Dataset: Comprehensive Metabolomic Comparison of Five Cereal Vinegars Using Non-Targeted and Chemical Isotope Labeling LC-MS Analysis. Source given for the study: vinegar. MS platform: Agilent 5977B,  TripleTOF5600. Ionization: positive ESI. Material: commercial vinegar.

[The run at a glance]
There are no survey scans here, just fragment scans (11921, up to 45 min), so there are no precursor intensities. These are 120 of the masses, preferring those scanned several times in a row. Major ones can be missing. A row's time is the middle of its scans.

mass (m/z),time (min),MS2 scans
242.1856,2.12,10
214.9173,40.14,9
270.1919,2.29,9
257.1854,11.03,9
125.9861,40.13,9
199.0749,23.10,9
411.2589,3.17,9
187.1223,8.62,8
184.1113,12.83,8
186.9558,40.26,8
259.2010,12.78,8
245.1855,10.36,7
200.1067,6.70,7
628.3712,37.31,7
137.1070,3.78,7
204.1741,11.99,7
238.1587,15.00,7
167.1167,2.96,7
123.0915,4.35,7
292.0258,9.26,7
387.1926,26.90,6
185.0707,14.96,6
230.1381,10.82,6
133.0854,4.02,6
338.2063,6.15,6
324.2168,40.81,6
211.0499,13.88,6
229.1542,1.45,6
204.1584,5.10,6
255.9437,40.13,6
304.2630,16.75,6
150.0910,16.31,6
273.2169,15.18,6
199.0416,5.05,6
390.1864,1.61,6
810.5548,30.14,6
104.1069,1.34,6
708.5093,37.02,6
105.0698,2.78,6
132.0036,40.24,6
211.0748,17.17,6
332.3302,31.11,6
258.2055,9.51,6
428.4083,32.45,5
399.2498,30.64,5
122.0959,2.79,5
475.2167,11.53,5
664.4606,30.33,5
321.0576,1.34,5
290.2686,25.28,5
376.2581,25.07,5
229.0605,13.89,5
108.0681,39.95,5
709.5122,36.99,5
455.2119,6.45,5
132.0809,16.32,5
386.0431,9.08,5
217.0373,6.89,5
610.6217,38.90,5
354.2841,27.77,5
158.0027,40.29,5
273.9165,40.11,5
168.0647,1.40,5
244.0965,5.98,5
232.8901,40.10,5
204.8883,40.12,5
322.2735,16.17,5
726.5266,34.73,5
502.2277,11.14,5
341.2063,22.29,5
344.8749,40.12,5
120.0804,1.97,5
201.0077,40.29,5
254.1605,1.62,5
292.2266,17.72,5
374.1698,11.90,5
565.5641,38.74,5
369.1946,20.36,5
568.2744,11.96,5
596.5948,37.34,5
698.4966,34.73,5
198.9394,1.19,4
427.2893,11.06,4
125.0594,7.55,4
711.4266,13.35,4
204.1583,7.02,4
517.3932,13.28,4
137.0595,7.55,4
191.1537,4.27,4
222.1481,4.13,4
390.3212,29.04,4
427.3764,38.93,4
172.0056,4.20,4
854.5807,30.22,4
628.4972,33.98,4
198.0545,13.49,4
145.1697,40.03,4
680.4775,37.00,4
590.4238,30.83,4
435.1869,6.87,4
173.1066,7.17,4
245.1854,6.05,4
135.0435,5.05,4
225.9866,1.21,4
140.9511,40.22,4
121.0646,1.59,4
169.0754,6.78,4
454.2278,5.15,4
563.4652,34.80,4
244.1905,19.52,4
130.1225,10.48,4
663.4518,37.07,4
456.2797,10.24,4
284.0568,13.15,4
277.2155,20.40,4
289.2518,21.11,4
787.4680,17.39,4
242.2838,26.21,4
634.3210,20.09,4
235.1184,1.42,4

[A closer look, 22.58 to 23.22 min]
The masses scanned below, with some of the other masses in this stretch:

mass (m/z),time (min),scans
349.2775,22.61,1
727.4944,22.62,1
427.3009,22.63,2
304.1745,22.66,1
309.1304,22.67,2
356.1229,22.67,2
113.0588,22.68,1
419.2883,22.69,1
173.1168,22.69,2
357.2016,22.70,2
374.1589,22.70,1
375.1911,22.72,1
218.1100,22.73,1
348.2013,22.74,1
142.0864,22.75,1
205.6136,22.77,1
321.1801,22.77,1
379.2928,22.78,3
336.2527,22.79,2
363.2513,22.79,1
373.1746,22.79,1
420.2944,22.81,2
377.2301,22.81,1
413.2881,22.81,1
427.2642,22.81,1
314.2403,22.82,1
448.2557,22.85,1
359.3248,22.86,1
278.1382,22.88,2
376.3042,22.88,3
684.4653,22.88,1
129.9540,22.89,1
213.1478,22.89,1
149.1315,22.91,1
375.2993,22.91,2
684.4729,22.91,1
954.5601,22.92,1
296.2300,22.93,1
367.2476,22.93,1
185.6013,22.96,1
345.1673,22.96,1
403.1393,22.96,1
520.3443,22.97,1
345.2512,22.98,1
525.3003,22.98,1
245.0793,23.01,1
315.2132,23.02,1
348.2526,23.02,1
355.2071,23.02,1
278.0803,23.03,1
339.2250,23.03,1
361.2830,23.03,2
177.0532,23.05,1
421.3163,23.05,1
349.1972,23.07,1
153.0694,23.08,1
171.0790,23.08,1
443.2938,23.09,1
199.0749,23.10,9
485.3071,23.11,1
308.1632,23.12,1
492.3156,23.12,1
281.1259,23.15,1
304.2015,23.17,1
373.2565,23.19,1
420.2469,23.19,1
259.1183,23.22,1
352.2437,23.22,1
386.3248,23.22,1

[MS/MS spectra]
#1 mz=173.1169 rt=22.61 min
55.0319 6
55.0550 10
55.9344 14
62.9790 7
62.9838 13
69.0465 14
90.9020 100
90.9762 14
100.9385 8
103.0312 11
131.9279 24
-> Best ion formula, uncertain: C9H17O3+. This scan alone may not settle the call. Much of the strong signal is not assigned to this ion.

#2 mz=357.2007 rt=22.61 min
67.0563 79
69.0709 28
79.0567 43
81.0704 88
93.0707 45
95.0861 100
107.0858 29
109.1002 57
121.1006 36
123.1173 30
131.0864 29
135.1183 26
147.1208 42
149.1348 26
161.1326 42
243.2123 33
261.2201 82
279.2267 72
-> Small ions: 161.1326 C12H17+, 131.0864 C10H11+, 123.1173 C9H15+, 107.0858 C8H11+, 95.0861 C7H11+, 93.0707 C7H9+, 81.0704 C6H9+, 69.0709 C5H9+. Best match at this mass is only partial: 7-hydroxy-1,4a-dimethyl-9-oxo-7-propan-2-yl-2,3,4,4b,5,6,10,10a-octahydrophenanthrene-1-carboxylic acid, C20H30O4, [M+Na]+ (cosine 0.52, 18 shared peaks).

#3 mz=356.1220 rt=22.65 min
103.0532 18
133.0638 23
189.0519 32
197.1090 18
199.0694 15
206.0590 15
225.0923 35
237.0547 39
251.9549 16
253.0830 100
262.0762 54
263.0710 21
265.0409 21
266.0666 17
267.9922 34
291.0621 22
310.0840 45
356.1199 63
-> Formula candidates: C16H20F2N3O2S+ 0.27.

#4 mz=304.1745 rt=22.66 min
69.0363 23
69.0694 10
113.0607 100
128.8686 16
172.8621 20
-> Best ion formula, uncertain: C14H26NO6+. Confidence 0.90.
Fragment ions:
m/z 69.0694 C5H9+
m/z 113.0607 C6H9O2+

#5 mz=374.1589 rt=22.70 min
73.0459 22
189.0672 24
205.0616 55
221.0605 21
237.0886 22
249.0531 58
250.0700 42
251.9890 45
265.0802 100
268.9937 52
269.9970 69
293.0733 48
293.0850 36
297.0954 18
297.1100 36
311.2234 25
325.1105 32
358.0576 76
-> Ion formula C20H24NO6+; adduct and structure open. Much of the strong signal is not assigned to this ion.

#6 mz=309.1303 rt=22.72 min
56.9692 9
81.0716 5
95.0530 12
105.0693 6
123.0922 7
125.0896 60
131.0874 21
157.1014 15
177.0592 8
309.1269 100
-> Small ions: 157.1014 C12H13+, 105.0693 C8H9+.

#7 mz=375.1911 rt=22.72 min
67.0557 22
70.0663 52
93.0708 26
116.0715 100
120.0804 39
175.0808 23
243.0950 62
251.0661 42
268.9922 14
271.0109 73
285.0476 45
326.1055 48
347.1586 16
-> Small ions: 120.0804 C8H10N+, 116.0715 C5H10NO2+, 93.0708 C7H9+, 70.0663 C4H8N+. Possible markers: 120.0804 (phenylalanine immonium), 70.0663 (proline immonium).

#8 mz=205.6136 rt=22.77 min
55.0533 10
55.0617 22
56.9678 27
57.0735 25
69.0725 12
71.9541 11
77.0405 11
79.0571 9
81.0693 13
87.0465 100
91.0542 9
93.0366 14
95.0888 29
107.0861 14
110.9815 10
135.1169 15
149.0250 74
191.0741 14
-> Unknown.

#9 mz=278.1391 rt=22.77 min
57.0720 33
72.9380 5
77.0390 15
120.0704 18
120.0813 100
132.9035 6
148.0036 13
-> Likely formula C15H19NO4 ([M+H]+, ion C15H20NO4+). Confidence 0.71. Likely class: Carboxylic acids and derivatives.
Fragment ions:
m/z 77.0390 C6H5+
m/z 120.0813 C8H10N+
Candidates for C15H19NO4 [M+H]+, with the chance of each:
2-(5-oxohexanoylamino)-3-phenylpropanoic acid, CC(=O)CCCC(=O)NC(Cc1ccccc1)C(=O)O (0.07)
CC(C)CC(=O)C(=O)NC(Cc1ccccc1)C(=O)O (in silico) (0.07)
other (0.86)

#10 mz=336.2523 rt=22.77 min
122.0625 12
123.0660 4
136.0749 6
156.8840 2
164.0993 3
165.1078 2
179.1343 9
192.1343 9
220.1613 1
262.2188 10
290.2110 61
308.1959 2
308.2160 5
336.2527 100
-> Likely formula C20H33NO3 ([M+H]+, ion C20H34NO3+). Confidence 0.81.
Fragment ions:
m/z 136.0749 C8H10NO+
m/z 290.2110 C18H28NO2+
m/z 336.2527 C20H34NO3+ (precursor)

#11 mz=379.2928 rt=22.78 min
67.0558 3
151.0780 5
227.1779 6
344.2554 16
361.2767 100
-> Best ion formula, uncertain: C22H39N2O3+. This scan alone may not settle the call.

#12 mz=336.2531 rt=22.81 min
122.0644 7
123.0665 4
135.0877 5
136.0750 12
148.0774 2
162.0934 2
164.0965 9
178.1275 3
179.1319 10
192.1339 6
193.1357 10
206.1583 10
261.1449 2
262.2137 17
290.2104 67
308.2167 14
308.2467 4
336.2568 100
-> Formula candidates: C20H34NO3+ 0.09.

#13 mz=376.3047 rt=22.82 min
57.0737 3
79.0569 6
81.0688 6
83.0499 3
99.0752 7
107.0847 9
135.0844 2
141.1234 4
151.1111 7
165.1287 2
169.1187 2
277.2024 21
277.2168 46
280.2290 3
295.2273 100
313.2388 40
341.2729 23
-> Likely formula C20H38O5 ([M+NH4]+, ion C20H42NO5+). Confidence 0.93.
Fragment ions:
m/z 81.0688 C6H9+
m/z 107.0847 C8H11+
m/z 151.1111 C10H15O+
m/z 277.2024 C14H29O5+
m/z 277.2168 C18H29O2+
m/z 295.2273 C18H31O3+
m/z 313.2388 C18H33O4+

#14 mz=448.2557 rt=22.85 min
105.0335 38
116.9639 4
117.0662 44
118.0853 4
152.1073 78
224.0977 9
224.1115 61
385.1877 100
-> Best ion formula, uncertain: C27H34N3O3+.

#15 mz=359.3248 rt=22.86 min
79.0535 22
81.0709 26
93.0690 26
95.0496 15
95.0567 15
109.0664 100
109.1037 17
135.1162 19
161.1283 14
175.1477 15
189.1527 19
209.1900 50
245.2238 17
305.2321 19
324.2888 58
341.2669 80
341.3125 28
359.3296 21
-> Ion formula C20H43N2O3+; adduct and structure open. This scan alone may not settle the call.

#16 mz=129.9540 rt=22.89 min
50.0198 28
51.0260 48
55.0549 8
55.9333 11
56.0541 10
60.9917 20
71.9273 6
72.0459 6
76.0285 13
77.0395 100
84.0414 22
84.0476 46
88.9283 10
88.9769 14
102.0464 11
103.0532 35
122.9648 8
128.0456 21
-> Unknown.

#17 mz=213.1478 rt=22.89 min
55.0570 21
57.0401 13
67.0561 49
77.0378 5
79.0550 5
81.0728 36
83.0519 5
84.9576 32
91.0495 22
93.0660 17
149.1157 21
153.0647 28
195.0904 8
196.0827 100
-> Likely formula C12H20O3 ([M+H]+, ion C12H21O3+). Much of the strong signal is not assigned to this ion.

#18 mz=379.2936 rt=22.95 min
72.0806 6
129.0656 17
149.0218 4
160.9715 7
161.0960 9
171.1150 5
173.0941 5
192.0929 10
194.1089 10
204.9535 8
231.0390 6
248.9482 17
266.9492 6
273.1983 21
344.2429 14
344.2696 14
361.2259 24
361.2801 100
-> Best ion formula, uncertain: C22H39N2O3+. This scan alone may not settle the call.

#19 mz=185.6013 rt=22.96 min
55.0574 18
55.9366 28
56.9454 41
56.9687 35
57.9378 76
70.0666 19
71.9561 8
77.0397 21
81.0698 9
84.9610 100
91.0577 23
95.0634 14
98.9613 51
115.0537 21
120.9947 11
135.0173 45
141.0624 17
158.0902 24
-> Not annotated.

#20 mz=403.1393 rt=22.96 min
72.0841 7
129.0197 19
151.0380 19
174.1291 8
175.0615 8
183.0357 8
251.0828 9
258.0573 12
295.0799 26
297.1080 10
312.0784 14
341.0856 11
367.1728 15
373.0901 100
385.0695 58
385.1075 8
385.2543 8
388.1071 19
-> Tentatively Hexamethylquercetagetin, COc1ccc(-c2oc3cc(OC)c(OC)c(OC)c3c(=O)c2OC)cc1OC or a related isomer (C21H22O8, [M+H]+). Confidence 0.52.
Fragment ions:
m/z 151.0380 C8H7O3+
m/z 175.0615 C7H11O5+
m/z 295.0799 C14H15O7+
m/z 312.0784 C21H12O3+•
m/z 373.0901 C19H17O8+

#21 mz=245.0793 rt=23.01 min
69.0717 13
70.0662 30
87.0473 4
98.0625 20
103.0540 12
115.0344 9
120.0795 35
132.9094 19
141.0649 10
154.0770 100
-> Small ions: 103.0540 C8H7+, 70.0662 C4H8N+. Possible markers: 70.0662 (proline immonium).

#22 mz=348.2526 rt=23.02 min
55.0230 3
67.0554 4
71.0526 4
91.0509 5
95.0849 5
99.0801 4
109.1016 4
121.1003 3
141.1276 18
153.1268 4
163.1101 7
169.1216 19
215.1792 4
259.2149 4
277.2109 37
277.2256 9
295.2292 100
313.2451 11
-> Best ion formula, uncertain: C21H34NO3+. This scan alone may not settle the call. Confidence 0.87.
Fragment ions:
m/z 95.0849 C7H11+
m/z 141.1276 C9H17O+
m/z 153.1268 C10H17O+
m/z 169.1216 C10H17O2+
m/z 295.2292 C21H29N+•

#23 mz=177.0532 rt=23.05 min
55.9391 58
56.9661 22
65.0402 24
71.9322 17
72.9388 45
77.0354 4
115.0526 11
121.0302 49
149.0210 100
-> Best ion formula, uncertain: C10H9O3+. This scan alone may not settle the call. Much of the strong signal is not assigned to this ion.

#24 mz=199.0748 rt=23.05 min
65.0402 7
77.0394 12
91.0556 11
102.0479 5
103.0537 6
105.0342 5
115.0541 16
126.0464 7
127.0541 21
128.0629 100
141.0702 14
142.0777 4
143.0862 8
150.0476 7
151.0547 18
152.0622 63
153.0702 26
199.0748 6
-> Ion formula C13H11O2+; adduct and structure open. Confidence 1.00.
Fragment ions:
m/z 77.0394 C6H5+
m/z 103.0537 C8H7+
m/z 105.0342 C7H5O+
m/z 115.0541 C9H7+
m/z 127.0541 C10H7+
m/z 128.0629 C10H8+•
m/z 141.0702 C11H9+
m/z 143.0862 C11H11+
m/z 151.0547 C12H7+
m/z 152.0622 C12H8+•
m/z 153.0702 C12H9+
m/z 199.0748 C13H11O2+ (precursor)

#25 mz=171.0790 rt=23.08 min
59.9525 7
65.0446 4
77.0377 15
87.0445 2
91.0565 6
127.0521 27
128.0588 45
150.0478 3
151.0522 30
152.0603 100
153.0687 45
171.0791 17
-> Ion formula C12H11O+; adduct and structure open. This scan alone may not settle the call. Much of the strong signal is not assigned to this ion.

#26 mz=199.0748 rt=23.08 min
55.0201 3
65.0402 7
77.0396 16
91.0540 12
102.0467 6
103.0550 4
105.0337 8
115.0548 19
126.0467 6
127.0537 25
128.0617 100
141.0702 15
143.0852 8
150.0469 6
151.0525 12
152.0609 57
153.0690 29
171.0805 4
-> Likely formula C13H10O2 ([M+H]+, ion C13H11O2+). Confidence 0.95.
Fragment ions:
m/z 77.0396 C6H5+
m/z 91.0540 C7H7+
m/z 103.0550 C8H7+
m/z 105.0337 C7H5O+
m/z 115.0548 C9H7+
m/z 127.0537 C10H7+
m/z 128.0617 C10H8+•
m/z 141.0702 C11H9+
m/z 143.0852 C11H11+
m/z 153.0690 C12H9+
m/z 171.0805 C12H11O+

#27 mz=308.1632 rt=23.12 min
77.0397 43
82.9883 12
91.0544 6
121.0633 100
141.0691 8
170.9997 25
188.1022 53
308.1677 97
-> Small ions: 91.0544 C7H7+, 77.0397 C6H5+.

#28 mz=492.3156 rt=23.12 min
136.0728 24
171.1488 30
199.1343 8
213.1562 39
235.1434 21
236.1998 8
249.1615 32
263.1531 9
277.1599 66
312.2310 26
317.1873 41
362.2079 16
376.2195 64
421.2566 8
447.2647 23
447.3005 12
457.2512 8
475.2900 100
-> Best ion formula, uncertain: C25H42N5O5+. Confidence 0.69.
Fragment ions:
m/z 171.1488 C9H19N2O+
m/z 199.1343 C11H19O3+
m/z 235.1434 C13H19N2O2+
m/z 249.1615 C14H21N2O2+
m/z 263.1531 C18H19N2+
m/z 317.1873 C18H25N2O3+
m/z 362.2079 C19H28N3O4+
m/z 475.2900 C25H39N4O5+

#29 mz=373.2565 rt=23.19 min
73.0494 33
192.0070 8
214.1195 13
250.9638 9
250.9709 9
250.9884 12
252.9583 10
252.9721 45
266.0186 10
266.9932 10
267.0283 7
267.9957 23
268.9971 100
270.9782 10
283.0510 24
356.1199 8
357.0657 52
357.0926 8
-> No confident match or formula.

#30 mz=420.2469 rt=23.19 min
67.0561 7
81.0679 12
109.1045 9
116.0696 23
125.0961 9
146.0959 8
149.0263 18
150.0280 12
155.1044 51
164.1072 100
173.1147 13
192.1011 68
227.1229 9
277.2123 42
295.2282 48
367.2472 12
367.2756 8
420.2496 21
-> Small ions: 116.0696 C5H10NO2+. Formula candidates: C18H40NNaO6P+ 0.18.

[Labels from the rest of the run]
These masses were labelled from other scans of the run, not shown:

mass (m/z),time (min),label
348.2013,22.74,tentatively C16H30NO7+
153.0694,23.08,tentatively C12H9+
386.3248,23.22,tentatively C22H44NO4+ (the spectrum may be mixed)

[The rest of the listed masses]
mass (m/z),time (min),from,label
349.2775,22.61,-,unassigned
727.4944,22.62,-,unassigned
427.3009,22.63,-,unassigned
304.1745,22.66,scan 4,tentatively C14H26NO6+
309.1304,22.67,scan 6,unassigned
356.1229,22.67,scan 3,unassigned
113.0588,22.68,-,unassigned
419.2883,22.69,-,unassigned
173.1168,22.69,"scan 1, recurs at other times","tentatively C9H17O3+ (the spectrum may be mixed) (perhaps background, or a peak's tail)"
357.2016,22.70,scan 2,unassigned
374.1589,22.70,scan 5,probably C20H24NO6+ (the spectrum may be mixed)
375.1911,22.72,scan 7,unassigned
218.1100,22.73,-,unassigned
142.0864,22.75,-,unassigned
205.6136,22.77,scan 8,unassigned
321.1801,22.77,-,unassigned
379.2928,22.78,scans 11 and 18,tentatively C22H39N2O3+
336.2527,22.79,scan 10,probably C20H33NO3 [M+H]+
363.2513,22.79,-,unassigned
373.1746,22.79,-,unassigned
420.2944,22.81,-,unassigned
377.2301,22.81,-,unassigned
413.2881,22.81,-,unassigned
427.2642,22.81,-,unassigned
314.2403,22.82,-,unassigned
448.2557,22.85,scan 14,tentatively C27H34N3O3+
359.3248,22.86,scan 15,probably C20H43N2O3+
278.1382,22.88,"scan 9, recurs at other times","probably C15H19NO4 [M+H]+ (perhaps background, or a peak's tail)"
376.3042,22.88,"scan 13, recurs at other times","probably C20H38O5 [M+NH4]+ (perhaps background, or a peak's tail)"
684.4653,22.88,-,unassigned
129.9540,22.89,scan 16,unassigned
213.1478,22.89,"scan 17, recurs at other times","probably C12H20O3 [M+H]+ (the spectrum may be mixed) (perhaps background, or a peak's tail)"
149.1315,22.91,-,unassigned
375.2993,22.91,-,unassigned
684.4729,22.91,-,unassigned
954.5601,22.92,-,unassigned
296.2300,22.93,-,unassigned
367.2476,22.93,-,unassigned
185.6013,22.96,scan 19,unassigned
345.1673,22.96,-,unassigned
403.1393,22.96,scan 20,"tentatively Hexamethylquercetagetin or an isomer, C21H22O8 [M+H]+"
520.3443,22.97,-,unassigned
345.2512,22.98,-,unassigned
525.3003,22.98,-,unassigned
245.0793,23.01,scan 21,unassigned
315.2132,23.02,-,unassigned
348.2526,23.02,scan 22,tentatively C21H34NO3+
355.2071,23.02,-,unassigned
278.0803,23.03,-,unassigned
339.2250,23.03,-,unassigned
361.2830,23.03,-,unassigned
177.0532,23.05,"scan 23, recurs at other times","tentatively C10H9O3+ (the spectrum may be mixed) (perhaps background, or a peak's tail)"
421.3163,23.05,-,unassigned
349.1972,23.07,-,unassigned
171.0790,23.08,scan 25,probably C12H11O+ (the spectrum may be mixed)
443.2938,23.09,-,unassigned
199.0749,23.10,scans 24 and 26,probably C13H10O2 [M+H]+
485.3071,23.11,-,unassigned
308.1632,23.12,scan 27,unassigned
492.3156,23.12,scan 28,tentatively C25H42N5O5+
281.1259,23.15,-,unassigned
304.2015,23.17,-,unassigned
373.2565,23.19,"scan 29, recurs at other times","unassigned (perhaps background, or a peak's tail)"
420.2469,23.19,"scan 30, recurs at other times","unassigned (perhaps background, or a peak's tail)"
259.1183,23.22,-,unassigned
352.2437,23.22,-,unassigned